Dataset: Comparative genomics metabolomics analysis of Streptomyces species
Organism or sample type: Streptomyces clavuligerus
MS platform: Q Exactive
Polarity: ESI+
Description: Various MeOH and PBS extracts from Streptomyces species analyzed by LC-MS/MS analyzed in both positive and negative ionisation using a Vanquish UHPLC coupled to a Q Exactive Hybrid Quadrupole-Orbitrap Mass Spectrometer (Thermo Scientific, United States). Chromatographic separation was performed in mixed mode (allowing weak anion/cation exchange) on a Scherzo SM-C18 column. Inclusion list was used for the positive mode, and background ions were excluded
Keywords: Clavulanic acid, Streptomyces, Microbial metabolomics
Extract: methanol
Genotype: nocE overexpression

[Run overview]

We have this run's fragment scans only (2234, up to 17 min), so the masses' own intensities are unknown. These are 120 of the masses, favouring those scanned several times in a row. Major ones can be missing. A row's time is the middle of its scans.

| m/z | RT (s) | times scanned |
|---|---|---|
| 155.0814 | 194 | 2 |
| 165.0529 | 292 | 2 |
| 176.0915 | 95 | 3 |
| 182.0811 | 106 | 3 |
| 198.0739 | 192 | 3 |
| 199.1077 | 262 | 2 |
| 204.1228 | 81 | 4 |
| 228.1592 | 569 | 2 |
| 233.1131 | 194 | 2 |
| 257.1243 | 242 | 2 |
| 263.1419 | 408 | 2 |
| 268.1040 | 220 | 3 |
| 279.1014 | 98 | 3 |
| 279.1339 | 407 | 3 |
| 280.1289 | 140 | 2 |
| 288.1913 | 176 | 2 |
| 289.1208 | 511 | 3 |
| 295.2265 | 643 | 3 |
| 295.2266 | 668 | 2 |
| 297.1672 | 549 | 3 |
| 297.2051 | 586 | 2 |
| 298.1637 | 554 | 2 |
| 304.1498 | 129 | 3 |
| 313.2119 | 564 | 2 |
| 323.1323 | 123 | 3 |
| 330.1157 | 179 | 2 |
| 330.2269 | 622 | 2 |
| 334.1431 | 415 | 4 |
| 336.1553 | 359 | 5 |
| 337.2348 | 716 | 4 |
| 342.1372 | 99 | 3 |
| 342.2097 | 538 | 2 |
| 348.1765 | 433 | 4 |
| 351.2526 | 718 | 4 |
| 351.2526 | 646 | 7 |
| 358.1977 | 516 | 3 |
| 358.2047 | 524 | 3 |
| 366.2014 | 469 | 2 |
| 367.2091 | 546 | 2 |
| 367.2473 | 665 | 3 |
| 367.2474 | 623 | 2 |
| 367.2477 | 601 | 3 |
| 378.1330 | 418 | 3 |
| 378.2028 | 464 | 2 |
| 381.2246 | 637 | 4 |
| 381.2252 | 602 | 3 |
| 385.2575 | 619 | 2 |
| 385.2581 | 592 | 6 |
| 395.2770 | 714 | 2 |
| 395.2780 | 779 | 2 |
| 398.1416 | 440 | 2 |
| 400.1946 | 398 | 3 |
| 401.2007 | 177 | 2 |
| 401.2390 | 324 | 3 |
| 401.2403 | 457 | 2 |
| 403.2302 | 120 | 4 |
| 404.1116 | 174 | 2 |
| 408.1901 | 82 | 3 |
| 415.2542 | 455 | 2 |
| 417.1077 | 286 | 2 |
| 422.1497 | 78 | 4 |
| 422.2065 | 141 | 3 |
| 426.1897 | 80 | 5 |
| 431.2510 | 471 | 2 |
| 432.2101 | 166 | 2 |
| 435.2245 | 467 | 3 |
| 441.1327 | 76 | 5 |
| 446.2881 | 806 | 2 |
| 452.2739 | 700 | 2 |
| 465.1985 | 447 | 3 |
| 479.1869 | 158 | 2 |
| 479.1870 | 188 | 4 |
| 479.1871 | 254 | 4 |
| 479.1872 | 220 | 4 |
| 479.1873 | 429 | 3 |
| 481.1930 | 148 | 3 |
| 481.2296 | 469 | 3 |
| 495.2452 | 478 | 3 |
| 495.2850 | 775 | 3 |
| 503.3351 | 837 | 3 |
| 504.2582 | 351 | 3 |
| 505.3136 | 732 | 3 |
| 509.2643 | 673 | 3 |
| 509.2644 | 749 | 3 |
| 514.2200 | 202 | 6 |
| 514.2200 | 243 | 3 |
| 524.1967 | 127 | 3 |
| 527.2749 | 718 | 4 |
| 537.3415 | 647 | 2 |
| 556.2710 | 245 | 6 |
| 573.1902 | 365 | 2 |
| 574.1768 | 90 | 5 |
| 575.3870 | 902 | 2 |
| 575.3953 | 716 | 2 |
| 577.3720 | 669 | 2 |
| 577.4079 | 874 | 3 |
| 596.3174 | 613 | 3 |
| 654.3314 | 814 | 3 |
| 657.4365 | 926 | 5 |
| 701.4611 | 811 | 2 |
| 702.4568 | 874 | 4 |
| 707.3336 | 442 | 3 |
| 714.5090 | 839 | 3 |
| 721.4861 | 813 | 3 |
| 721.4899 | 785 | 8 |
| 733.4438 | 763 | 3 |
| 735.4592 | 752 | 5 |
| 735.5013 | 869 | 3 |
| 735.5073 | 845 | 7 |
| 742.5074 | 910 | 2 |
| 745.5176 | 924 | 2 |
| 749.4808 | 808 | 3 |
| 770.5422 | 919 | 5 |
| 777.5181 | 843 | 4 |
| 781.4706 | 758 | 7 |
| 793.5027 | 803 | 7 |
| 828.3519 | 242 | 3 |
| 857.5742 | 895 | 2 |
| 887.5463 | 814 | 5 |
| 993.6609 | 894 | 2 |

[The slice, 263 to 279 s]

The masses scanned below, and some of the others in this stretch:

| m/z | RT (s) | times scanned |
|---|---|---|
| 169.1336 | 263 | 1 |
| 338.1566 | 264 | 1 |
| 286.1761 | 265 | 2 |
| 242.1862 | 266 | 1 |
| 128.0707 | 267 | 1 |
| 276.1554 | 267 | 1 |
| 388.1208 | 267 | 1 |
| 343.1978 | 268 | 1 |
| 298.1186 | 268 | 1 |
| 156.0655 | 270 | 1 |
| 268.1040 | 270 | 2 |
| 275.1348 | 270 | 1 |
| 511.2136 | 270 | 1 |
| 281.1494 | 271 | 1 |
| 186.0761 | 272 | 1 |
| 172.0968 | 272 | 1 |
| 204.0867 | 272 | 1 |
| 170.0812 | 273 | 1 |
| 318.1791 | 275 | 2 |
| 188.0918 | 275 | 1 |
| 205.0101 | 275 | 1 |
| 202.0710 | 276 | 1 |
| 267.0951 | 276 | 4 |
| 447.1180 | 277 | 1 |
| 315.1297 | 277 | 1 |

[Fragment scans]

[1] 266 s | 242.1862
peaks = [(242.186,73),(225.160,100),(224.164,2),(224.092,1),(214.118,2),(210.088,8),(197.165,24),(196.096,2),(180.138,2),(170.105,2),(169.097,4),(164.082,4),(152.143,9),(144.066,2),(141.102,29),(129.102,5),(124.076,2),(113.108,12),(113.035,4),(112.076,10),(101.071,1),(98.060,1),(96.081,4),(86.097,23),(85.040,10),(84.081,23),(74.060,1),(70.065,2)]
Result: Likely formula C12H23N3O2 ([M+H]+, ion C12H24N3O2+).
Candidates for C12H23N3O2 [M+H]+, with the chance of each:
3-(4-aminobutyl)-6-(2-methylpropyl)piperazine-2,5-dione, CC(C)CC1NC(=O)C(CCCCN)NC1=O 0.40
3-(4-aminobutyl)-6-[(2S)-butan-2-yl]piperazine-2,5-dione, CCC(C)C1NC(=O)C(CCCCN)NC1=O (in silico) 0.10
none of these 0.50
Assigned peaks:
m/z 84.081 C5H10N+
m/z 85.040 C3H5N2O+
m/z 86.097 C5H12N+
m/z 112.076 C6H10NO+
m/z 113.108 C6H13N2+
m/z 129.102 C6H13N2O+
m/z 141.102 C7H13N2O+
m/z 152.143 C10H18N+ loss of C2H6N2O2
m/z 169.097 C8H13N2O2+ loss of C4H11N
m/z 197.165 C11H21N2O+ loss of CH3NO
m/z 225.160 C12H21N2O2+ loss of NH3
m/z 242.186 C12H24N3O2+ (precursor)

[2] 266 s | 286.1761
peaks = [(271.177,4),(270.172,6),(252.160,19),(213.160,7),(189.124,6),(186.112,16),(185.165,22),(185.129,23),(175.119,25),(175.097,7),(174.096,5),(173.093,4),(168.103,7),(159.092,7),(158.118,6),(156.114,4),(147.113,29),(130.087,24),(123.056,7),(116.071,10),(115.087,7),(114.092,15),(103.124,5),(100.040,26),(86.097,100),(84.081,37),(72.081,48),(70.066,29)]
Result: Likely formula C13H23N3O4 ([M+H]+, ion C13H24N3O4+).
Assigned peaks:
m/z 70.066 C4H8N+
m/z 72.081 C4H10N+
m/z 84.081 C5H10N+
m/z 86.097 C5H12N+
m/z 100.040 C4H6NO2+
m/z 103.124 C5H15N2+
m/z 114.092 C6H12NO+
m/z 115.087 C5H11N2O+
m/z 116.071 C5H10NO2+
m/z 123.056 C6H7N2O+
m/z 130.087 C6H12NO2+
m/z 147.113 C6H15N2O2+
m/z 156.114 C7H14N3O+
m/z 158.118 C8H16NO2+
m/z 159.092 C10H11N2+
m/z 168.103 C9H14NO2+
m/z 175.097 C8H15O4+
m/z 185.129 C9H17N2O2+
m/z 185.165 C10H21N2O+
m/z 186.112 C9H16NO3+
m/z 189.124 C8H17N2O3+ loss of C5H7NO
m/z 213.160 C11H21N2O2+ loss of C2H3NO2

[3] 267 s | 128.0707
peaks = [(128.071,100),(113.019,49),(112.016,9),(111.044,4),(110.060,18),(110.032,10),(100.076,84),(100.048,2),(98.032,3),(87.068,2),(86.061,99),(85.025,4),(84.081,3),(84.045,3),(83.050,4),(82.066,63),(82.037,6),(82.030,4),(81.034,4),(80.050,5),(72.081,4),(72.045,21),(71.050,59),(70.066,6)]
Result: Ion formula C6H10NO2+; adduct and structure open.
Assigned peaks:
m/z 70.066 C4H8N+ loss of C2H2O2
m/z 71.050 C4H7O+ loss of C2H3NO
m/z 72.045 C3H6NO+ loss of C3H4O
m/z 72.081 C4H10N+ loss of C2O2
m/z 80.050 C5H6N+ loss of CH4O2
m/z 81.034 C5H5O+ loss of CH5NO
m/z 82.030 C4H4NO+ loss of C2H6O
m/z 82.066 C5H8N+ loss of CH2O2
m/z 86.061 C4H8NO+ loss of C2H2O
m/z 100.076 C5H10NO+ loss of CO
m/z 110.060 C6H8NO+ loss of H2O
m/z 128.071 C6H10NO2+ (precursor)

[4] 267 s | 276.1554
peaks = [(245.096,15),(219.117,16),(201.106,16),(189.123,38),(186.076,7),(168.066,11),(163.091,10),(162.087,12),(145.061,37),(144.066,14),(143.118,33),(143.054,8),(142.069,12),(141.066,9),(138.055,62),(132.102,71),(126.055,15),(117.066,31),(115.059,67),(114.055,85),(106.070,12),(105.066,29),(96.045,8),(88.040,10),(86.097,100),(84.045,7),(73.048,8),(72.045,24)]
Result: Likely formula C11H21N3O5 ([M+H]+, ion C11H22N3O5+).
Assigned peaks:
m/z 72.045 C3H6NO+
m/z 84.045 C4H6NO+
m/z 86.097 C5H12N+
m/z 88.040 C3H6NO2+
m/z 96.045 C5H6NO+
m/z 105.066 C3H9N2O2+
m/z 114.055 C5H8NO2+
m/z 117.066 C4H9N2O2+
m/z 126.055 C6H8NO2+
m/z 132.102 C6H14NO2+
m/z 138.055 C7H8NO2+
m/z 141.066 C6H9N2O2+
m/z 143.118 C7H15N2O+
m/z 144.066 C6H10NO3+
m/z 145.061 C5H9N2O3+
m/z 162.087 C5H12N3O3+
m/z 168.066 C8H10NO3+
m/z 186.076 C8H12NO4+ loss of C3H10N2O
m/z 189.123 C8H17N2O3+ loss of C3H5NO2

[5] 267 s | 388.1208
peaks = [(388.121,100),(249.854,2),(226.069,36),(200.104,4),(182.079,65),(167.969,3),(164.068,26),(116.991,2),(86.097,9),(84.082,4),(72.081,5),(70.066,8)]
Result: Likely formula C14H23NO10 ([M+Na]+, ion C14H23NNaO10+).
Assigned peaks:
m/z 70.066 C4H8N+
m/z 72.081 C4H10N+
m/z 84.082 C5H10N+
m/z 86.097 C5H12N+
m/z 164.068 C7H11NNaO2+
m/z 182.079 C7H13NNaO3+
m/z 226.069 C8H13NNaO5+
m/z 388.121 C14H23NNaO10+ (precursor)

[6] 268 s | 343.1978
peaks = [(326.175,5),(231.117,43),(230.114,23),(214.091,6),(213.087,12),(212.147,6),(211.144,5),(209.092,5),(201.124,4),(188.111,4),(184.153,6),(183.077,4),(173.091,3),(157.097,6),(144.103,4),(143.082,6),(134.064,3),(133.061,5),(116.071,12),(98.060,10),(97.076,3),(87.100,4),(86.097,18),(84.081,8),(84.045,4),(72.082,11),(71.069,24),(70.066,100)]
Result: Likely formula C15H26N4O5 ([M+H]+, ion C15H27N4O5+).
Assigned peaks:
m/z 70.066 C4H8N+
m/z 72.082 C4H10N+
m/z 84.081 C5H10N+
m/z 86.097 C5H12N+
m/z 98.060 C5H8NO+
m/z 116.071 C5H10NO2+
m/z 133.061 C4H9N2O3+
m/z 143.082 C6H11N2O2+
m/z 157.097 C7H13N2O2+
m/z 183.077 C8H11N2O3+
m/z 201.124 C9H17N2O3+
m/z 209.092 C10H13N2O3+
m/z 211.144 C11H19N2O2+
m/z 213.087 C9H13N2O4+
m/z 230.114 C9H16N3O4+

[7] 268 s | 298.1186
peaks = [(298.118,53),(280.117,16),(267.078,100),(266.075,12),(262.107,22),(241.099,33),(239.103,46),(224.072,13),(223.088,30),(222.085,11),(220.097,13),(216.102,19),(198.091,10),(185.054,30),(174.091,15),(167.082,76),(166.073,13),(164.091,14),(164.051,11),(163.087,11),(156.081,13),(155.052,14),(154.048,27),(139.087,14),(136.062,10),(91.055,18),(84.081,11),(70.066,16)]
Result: Losses from the precursor: CH5N to 267.078, C2H5NO2 to 223.088. Small ions: 166.073 C6H8N5O+, 156.081 C11H10N+, 139.087 C7H11N2O+, 136.062 C5H6N5+, 91.055 C7H7+, 84.081 C5H10N+, 70.066 C4H8N+. Possible markers: 91.055 (benzyl or tropylium), 70.066 (proline immonium).

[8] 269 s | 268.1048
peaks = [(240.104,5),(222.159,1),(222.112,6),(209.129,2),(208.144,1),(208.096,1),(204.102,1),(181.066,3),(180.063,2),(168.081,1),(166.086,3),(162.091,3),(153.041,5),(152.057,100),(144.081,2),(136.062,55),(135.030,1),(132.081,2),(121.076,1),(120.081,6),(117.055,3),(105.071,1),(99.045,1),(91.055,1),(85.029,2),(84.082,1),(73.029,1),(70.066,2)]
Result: Likely formula C10H13N5O4 ([M+H]+, ion C10H14N5O4+). Likely class: Purine nucleosides.
Candidates for C10H13N5O4 [M+H]+, with the chance of each:
2'-Deoxyguanosine, N=c1nc(O)c2ncn(C3CC(O)C(CO)O3)c2[nH]1 0.21
O=c1[nH]c(NC2CC(O)C(CO)O2)nc2nc[nH]c12 0.04
none of these 0.75
Assigned peaks:
m/z 120.081 C8H10N+
m/z 136.062 C5H6N5+
m/z 152.057 C5H6N5O+
m/z 153.041 C5H5N4O2+

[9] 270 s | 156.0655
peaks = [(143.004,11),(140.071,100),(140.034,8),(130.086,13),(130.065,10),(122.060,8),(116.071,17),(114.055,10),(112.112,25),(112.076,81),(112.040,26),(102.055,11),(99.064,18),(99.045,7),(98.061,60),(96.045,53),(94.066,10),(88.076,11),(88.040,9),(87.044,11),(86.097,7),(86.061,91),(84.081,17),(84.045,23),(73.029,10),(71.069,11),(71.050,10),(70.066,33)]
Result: Ion formula C7H10NO3+; adduct and structure open.
Assigned peaks:
m/z 70.066 C4H8N+ loss of C3H2O3
m/z 71.050 C4H7O+ loss of C3H3NO2
m/z 73.029 C3H5O2+ loss of C4H5NO
m/z 84.045 C4H6NO+ loss of C3H4O2
m/z 84.081 C5H10N+ loss of C2O3
m/z 86.061 C4H8NO+ loss of C3H2O2
m/z 87.044 C4H7O2+ loss of C3H3NO
m/z 88.040 C3H6NO2+ loss of C4H4O
m/z 94.066 C6H8N+ loss of CH2O3
m/z 96.045 C5H6NO+ loss of C2H4O2
m/z 98.061 C5H8NO+ loss of C2H2O2
m/z 99.045 C5H7O2+ loss of C2H3NO
m/z 102.055 C4H8NO2+ loss of C3H2O
m/z 112.040 C5H6NO2+ loss of C2H4O
m/z 112.076 C6H10NO+ loss of CO2
m/z 114.055 C5H8NO2+ loss of C2H2O
m/z 140.034 C6H6NO3+ loss of CH4

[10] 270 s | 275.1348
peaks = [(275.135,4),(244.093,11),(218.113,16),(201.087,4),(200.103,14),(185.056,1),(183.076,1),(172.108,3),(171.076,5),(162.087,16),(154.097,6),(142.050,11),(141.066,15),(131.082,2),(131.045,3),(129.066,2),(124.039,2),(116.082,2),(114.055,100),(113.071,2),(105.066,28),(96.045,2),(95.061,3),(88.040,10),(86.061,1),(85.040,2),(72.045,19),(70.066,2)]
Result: Likely formula C10H18N4O5 ([M+H]+, ion C10H19N4O5+).
Assigned peaks:
m/z 72.045 C3H6NO+
m/z 88.040 C3H6NO2+
m/z 105.066 C3H9N2O2+
m/z 114.055 C5H8NO2+
m/z 141.066 C6H9N2O2+
m/z 142.050 C6H8NO3+
m/z 154.097 C7H12N3O+
m/z 162.087 C5H12N3O3+
m/z 171.076 C7H11N2O3+
m/z 200.103 C8H14N3O3+ loss of C2H5NO2
m/z 201.087 C8H13N2O4+ loss of C2H6N2O
m/z 218.113 C8H16N3O4+ loss of C2H3NO
m/z 244.093 C9H14N3O5+ loss of CH5N
m/z 275.135 C10H19N4O5+ (precursor)

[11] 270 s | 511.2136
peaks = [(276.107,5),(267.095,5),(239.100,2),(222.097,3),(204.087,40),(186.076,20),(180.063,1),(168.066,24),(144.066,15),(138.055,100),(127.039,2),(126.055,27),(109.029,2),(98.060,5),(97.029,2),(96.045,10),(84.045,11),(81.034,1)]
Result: Ion formula C20H35N2O13+; adduct and structure open. Likely class: Organooxygen compounds.
Assigned peaks:
m/z 84.045 C4H6NO+
m/z 96.045 C5H6NO+
m/z 98.060 C5H8NO+
m/z 126.055 C6H8NO2+
m/z 138.055 C7H8NO2+
m/z 144.066 C6H10NO3+
m/z 168.066 C8H10NO3+
m/z 186.076 C8H12NO4+
m/z 204.087 C8H14NO5+
m/z 276.107 C11H18NO7+

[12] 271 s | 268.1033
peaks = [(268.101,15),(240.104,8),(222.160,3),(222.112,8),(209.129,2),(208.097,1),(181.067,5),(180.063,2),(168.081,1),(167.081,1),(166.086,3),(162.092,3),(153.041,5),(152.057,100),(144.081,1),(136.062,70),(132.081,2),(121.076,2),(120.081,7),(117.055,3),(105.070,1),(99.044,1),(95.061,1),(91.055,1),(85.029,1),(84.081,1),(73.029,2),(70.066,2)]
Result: Likely formula C10H13N5O4 ([M+H]+, ion C10H14N5O4+).
Assigned peaks:
m/z 120.081 C8H10N+
m/z 136.062 C5H6N5+
m/z 152.057 C5H6N5O+
m/z 153.041 C5H5N4O2+

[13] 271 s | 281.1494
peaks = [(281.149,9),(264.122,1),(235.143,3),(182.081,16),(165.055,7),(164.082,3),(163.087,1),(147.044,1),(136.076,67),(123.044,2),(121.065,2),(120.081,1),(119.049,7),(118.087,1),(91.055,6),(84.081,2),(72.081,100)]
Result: Val-Tyr, C14H20N2O4, [M+H]+, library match (level 2). SMILES C(Cc1ccc(O)cc1)(NC(=O)C(N)C(C)C)C(=O)O Regioisomers cannot be ruled out by MS2.
Assigned peaks:
m/z 72.081 C4H10N+ valine immonium
m/z 91.055 C7H7+ benzyl/tropylium
m/z 119.049 C8H7O+
m/z 123.044 C7H7O2+
m/z 136.076 C8H10NO+ tyrosine immonium
m/z 147.044 C9H7O2+
m/z 165.055 C9H9O3+
m/z 182.081 C9H12NO3+ loss of C5H9NO
m/z 235.143 C13H19N2O2+ loss of CH2O2
m/z 281.149 C14H21N2O4+ (precursor)

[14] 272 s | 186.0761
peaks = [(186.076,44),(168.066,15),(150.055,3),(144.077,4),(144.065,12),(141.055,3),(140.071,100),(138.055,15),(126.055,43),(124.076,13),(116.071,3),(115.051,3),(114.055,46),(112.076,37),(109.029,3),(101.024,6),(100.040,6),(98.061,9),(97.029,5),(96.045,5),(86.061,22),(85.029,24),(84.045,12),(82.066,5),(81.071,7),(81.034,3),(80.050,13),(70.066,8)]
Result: Ion formula C8H12NO4+; adduct and structure open.
Assigned peaks:
m/z 70.066 C4H8N+
m/z 80.050 C5H6N+
m/z 81.071 C6H9+
m/z 82.066 C5H8N+
m/z 84.045 C4H6NO+
m/z 85.029 C4H5O2+
m/z 86.061 C4H8NO+
m/z 96.045 C5H6NO+ loss of C3H6O3
m/z 97.029 C5H5O2+ loss of C3H7NO2
m/z 98.061 C5H8NO+ loss of C3H4O3
m/z 100.040 C4H6NO2+ loss of C4H6O2
m/z 101.024 C4H5O3+ loss of C4H7NO
m/z 112.076 C6H10NO+ loss of C2H2O3
m/z 114.055 C5H8NO2+ loss of C3H4O2
m/z 124.076 C7H10NO+ loss of CH2O3
m/z 126.055 C6H8NO2+ loss of C2H4O2
m/z 138.055 C7H8NO2+ loss of CH4O2
m/z 140.071 C7H10NO2+ loss of CH2O2
m/z 144.065 C6H10NO3+ loss of C2H2O
m/z 168.066 C8H10NO3+ loss of H2O
m/z 186.076 C8H12NO4+ (precursor)

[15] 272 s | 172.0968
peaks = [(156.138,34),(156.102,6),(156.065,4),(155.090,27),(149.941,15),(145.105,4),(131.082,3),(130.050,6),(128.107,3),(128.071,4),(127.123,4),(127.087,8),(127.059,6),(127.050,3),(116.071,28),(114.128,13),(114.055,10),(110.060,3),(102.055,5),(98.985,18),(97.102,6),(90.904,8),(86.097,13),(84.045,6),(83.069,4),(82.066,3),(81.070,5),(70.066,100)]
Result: Likely formula C8H13NO3 ([M+H]+, ion C8H14NO3+).
Candidates for C8H13NO3 [M+H]+, with the chance of each:
1-propanoylproline, CCC(=O)N1CCCC1C(=O)O 0.18
none of these 0.82
Assigned peaks:
m/z 70.066 C4H8N+
m/z 81.070 C6H9+ loss of C2H5NO3
m/z 84.045 C4H6NO+ loss of C4H8O2
m/z 86.097 C5H12N+ loss of C3H2O3
m/z 97.102 C7H13+ loss of CHNO3
m/z 102.055 C4H8NO2+ loss of C4H6O
m/z 114.055 C5H8NO2+ loss of C3H6O
m/z 116.071 C5H10NO2+ loss of C3H4O
m/z 130.050 C5H8NO3+ loss of C3H6
m/z 156.065 C7H10NO3+ loss of CH4

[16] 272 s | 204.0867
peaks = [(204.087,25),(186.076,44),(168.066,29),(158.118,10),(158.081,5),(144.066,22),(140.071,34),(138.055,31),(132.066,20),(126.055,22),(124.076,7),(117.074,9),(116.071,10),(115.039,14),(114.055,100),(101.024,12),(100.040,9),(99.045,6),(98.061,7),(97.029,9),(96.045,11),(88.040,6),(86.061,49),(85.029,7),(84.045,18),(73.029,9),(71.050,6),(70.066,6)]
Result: Ion formula C8H14NO5+; adduct and structure open.
Assigned peaks:
m/z 70.066 C4H8N+
m/z 71.050 C4H7O+
m/z 73.029 C3H5O2+
m/z 84.045 C4H6NO+
m/z 85.029 C4H5O2+
m/z 86.061 C4H8NO+
m/z 88.040 C3H6NO2+
m/z 96.045 C5H6NO+
m/z 97.029 C5H5O2+
m/z 98.061 C5H8NO+
m/z 99.045 C5H7O2+
m/z 100.040 C4H6NO2+
m/z 101.024 C4H5O3+
m/z 114.055 C5H8NO2+ loss of C3H6O3
m/z 115.039 C5H7O3+ loss of C3H7NO2
m/z 116.071 C5H10NO2+ loss of C3H4O3
m/z 124.076 C7H10NO+ loss of CH4O4
m/z 126.055 C6H8NO2+ loss of C2H6O3
m/z 132.066 C5H10NO3+ loss of C3H4O2
m/z 138.055 C7H8NO2+
m/z 140.071 C7H10NO2+ loss of CH2O2 + H2O
m/z 144.066 C6H10NO3+ loss of C2H4O2
m/z 158.081 C7H12NO3+ loss of CH2O2
m/z 168.066 C8H10NO3+ loss of 2 H2O
m/z 186.076 C8H12NO4+ loss of H2O
m/z 204.087 C8H14NO5+ (precursor)

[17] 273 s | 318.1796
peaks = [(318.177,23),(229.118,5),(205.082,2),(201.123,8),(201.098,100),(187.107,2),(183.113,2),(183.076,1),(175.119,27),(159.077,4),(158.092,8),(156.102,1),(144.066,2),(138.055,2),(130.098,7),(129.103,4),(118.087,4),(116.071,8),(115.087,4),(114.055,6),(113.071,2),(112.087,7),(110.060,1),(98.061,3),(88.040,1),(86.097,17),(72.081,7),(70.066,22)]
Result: Small ions: 158.092 C6H12N3O2+, 130.098 C5H12N3O+, 116.071 C5H10NO2+, 114.055 C5H8NO2+, 112.087 C5H10N3+, 86.097 C5H12N+, 72.081 C4H10N+, 70.066 C4H8N+. Possible markers: 86.097 (leucine or isoleucine immonium), 70.066 (proline immonium).

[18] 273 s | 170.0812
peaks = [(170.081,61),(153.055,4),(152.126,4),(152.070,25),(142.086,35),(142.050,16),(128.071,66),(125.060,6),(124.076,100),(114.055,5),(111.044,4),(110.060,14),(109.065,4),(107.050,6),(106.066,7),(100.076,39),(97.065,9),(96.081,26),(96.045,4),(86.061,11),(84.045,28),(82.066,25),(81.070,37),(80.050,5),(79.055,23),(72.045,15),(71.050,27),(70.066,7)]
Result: Ion formula C8H12NO3+; adduct and structure open.
Assigned peaks:
m/z 70.066 C4H8N+
m/z 71.050 C4H7O+ loss of C4H5NO2
m/z 72.045 C3H6NO+ loss of C5H6O2
m/z 79.055 C6H7+ loss of C2H5NO3
m/z 80.050 C5H6N+ loss of C3H6O3
m/z 81.070 C6H9+ loss of C2H3NO3
m/z 82.066 C5H8N+ loss of C3H4O3
m/z 84.045 C4H6NO+ loss of C4H6O2
m/z 86.061 C4H8NO+ loss of C4H4O2
m/z 96.045 C5H6NO+ loss of C3H6O2
m/z 96.081 C6H10N+ loss of C2H2O3
m/z 97.065 C6H9O+ loss of C2H3NO2
m/z 100.076 C5H10NO+ loss of C3H2O2
m/z 106.066 C7H8N+ loss of CH2O2 + H2O
m/z 107.050 C7H7O+ loss of CH5NO2
m/z 109.065 C7H9O+ loss of CH3NO2
m/z 110.060 C6H8NO+ loss of C2H4O2
m/z 111.044 C6H7O2+ loss of C2H5NO
m/z 114.055 C5H8NO2+ loss of C3H4O
m/z 124.076 C7H10NO+ loss of CH2O2
m/z 125.060 C7H9O2+ loss of CH3NO
m/z 128.071 C6H10NO2+ loss of C2H2O
m/z 142.050 C6H8NO3+ loss of C2H4
m/z 142.086 C7H12NO2+ loss of CO
m/z 152.070 C8H10NO2+ loss of H2O
m/z 170.081 C8H12NO3+ (precursor)

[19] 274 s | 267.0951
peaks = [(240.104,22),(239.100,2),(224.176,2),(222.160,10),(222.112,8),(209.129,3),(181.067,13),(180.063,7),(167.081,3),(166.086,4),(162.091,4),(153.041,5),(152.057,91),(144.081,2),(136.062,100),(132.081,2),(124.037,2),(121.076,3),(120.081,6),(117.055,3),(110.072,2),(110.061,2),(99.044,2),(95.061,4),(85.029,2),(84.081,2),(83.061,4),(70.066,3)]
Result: Likely formula C10H16N2O5 ([M+Na]+, ion C10H16N2NaO5+). Likely class: Carboxylic acids and derivatives. This ion alone may not settle the call.
Assigned peaks:
m/z 83.061 C4H7N2+
m/z 95.061 C5H7N2+
m/z 120.081 C8H10N+
m/z 180.063 C7H11NNaO3+ loss of C3H5NO2

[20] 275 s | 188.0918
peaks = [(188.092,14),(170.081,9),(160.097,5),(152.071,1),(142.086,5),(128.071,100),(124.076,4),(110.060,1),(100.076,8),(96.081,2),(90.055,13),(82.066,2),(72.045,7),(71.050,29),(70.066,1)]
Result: Ion formula C8H14NO4+; adduct and structure open.
Assigned peaks:
m/z 71.050 C4H7O+
m/z 72.045 C3H6NO+
m/z 90.055 C3H8NO2+ loss of C5H6O2
m/z 100.076 C5H10NO+ loss of C3H4O3
m/z 124.076 C7H10NO+ loss of CH2O2 + H2O
m/z 128.071 C6H10NO2+ loss of C2H4O2
m/z 142.086 C7H12NO2+ loss of CH2O2
m/z 160.097 C7H14NO3+ loss of CO
m/z 170.081 C8H12NO3+ loss of H2O
m/z 188.092 C8H14NO4+ (precursor)

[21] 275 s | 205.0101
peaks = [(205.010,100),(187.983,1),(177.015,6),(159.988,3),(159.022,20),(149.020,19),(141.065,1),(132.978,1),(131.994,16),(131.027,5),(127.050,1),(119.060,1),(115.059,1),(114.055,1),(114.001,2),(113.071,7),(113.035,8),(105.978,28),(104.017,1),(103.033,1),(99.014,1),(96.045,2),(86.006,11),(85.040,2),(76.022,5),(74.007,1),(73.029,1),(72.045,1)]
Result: Tentatively 3,4-dithia-7,9-diazabicyclo[4.2.2]decane-8,10-dione, O=C1NC2CSSCC1NC2=O or a related isomer (C6H8N2O2S2, [M+H]+).
Assigned peaks:
m/z 72.045 C3H6NO+
m/z 74.007 C2H4NS+
m/z 76.022 C2H6NS+
m/z 85.040 C3H5N2O+
m/z 86.006 C3H4NS+
m/z 96.045 C5H6NO+
m/z 105.978 C2H4NS2+ loss of C4H5NO2
m/z 113.035 C4H5N2O2+ loss of C2H4S2
m/z 113.071 C5H9N2O+ loss of COS2
m/z 114.001 C4H4NOS+ loss of C2H5NOS
m/z 131.027 C4H7N2OS+ loss of C2H2OS
m/z 131.994 C4H6NS2+ loss of C2H3NO2
m/z 149.020 C4H9N2S2+ loss of C2O2
m/z 159.022 C5H7N2O2S+ loss of CH2S
m/z 159.988 C5H6NOS2+ loss of CH3NO
m/z 177.015 C5H9N2OS2+ loss of CO
m/z 205.010 C6H9N2O2S2+ (precursor)

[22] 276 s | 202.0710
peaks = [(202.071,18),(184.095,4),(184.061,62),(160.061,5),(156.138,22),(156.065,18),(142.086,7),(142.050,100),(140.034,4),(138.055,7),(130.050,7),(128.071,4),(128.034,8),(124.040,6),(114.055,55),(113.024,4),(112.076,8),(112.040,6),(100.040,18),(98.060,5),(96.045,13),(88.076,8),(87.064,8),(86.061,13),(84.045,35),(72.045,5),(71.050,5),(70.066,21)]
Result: Likely formula C8H11NO5 ([M+H]+, ion C8H12NO5+).
Assigned peaks:
m/z 70.066 C4H8N+
m/z 71.050 C4H7O+
m/z 72.045 C3H6NO+
m/z 84.045 C4H6NO+
m/z 86.061 C4H8NO+
m/z 88.076 C4H10NO+
m/z 96.045 C5H6NO+
m/z 98.060 C5H8NO+
m/z 100.040 C4H6NO2+
m/z 112.040 C5H6NO2+ loss of C3H6O3
m/z 112.076 C6H10NO+ loss of C2H2O4
m/z 114.055 C5H8NO2+ loss of C3H4O3
m/z 124.040 C6H6NO2+ loss of C2H6O3
m/z 128.034 C5H6NO3+ loss of C3H6O2
m/z 130.050 C5H8NO3+ loss of C3H4O2
m/z 138.055 C7H8NO2+ loss of CH2O2 + H2O
m/z 140.034 C6H6NO3+ loss of C2H6O2
m/z 142.050 C6H8NO3+ loss of C2H4O2
m/z 156.065 C7H10NO3+ loss of CH2O2
m/z 160.061 C6H10NO4+ loss of C2H2O
m/z 184.061 C8H10NO4+ loss of H2O
m/z 202.071 C8H12NO5+ (precursor)

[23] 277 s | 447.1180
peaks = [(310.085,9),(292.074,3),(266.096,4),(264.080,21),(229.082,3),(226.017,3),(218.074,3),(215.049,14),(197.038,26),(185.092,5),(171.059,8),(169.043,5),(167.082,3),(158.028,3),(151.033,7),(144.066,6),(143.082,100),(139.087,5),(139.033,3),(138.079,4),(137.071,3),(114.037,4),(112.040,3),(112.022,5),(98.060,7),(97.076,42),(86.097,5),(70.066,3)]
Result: Tentatively Cephamycin C, COC1(NC(=O)CCCC(N)C(=O)O)C(=O)N2C(C(=O)O)=C(COC(N)=O)CSC21 (C16H22N4O9S, [M+H]+).
Candidates for C16H22N4O9S [M+H]+, with the chance of each:
Cephamycin C, COC1(NC(=O)CCCC(N)C(=O)O)C(=O)N2C(C(=O)O)=C(COC(N)=O)CSC21 0.69
none of these 0.31
Assigned peaks:
m/z 86.097 C5H12N+
m/z 97.076 C5H9N2+
m/z 98.060 C5H8NO+
m/z 112.022 C5H6NS+
m/z 139.087 C7H11N2O+
m/z 143.082 C6H11N2O2+
m/z 144.066 C6H10NO3+
m/z 151.033 C7H7N2S+
m/z 169.043 C7H9N2OS+
m/z 171.059 C7H11N2OS+
m/z 185.092 C8H13N2O3+
m/z 264.080 C12H14N3O2S+
m/z 310.085 C13H16N3O4S+

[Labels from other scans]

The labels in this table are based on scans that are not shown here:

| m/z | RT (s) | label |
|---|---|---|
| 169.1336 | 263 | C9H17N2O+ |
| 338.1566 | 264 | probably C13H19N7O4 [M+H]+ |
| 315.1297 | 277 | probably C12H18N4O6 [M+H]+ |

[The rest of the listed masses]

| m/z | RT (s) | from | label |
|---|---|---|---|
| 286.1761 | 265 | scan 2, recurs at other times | probably C13H23N3O4 [M+H]+ (perhaps background, or a peak's tail) |
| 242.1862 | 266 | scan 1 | probably C12H23N3O2 [M+H]+ |
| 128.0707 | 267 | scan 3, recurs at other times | C6H10NO2+ (perhaps background, or a peak's tail) |
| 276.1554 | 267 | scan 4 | probably C11H21N3O5 [M+H]+ |
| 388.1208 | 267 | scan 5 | probably C14H23NO10 [M+Na]+ |
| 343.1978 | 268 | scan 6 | probably C15H26N4O5 [M+H]+ |
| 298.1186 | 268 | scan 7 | unlabelled |
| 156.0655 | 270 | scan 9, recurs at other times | C7H10NO3+ (perhaps background, or a peak's tail) |
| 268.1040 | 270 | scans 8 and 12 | probably C10H13N5O4 [M+H]+ |
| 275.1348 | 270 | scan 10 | probably C10H18N4O5 [M+H]+ |
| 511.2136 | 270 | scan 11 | C20H35N2O13+ |
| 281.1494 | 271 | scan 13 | putatively Val-Tyr, C14H20N2O4 [M+H]+ |
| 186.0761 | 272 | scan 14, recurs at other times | C8H12NO4+ (perhaps background, or a peak's tail) |
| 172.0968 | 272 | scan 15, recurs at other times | probably C8H13NO3 [M+H]+ (perhaps background, or a peak's tail) |
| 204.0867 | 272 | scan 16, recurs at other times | C8H14NO5+ (perhaps background, or a peak's tail) |
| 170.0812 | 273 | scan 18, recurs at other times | C8H12NO3+ (perhaps background, or a peak's tail) |
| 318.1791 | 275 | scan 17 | unlabelled |
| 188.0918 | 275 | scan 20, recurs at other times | C8H14NO4+ (perhaps background, or a peak's tail) |
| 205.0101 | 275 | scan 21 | tentatively 3,4-dithia-7,9-diazabicyclo[4.2.2]decane-8,10-dione or an isomer, C6H8N2O2S2 [M+H]+ |
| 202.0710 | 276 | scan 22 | probably C8H11NO5 [M+H]+ |
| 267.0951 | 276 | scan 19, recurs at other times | probably C10H16N2O5 [M+Na]+ (perhaps background, or a peak's tail) |
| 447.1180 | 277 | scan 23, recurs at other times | tentatively Cephamycin C, C16H22N4O9S [M+H]+ (perhaps background, or a peak's tail) |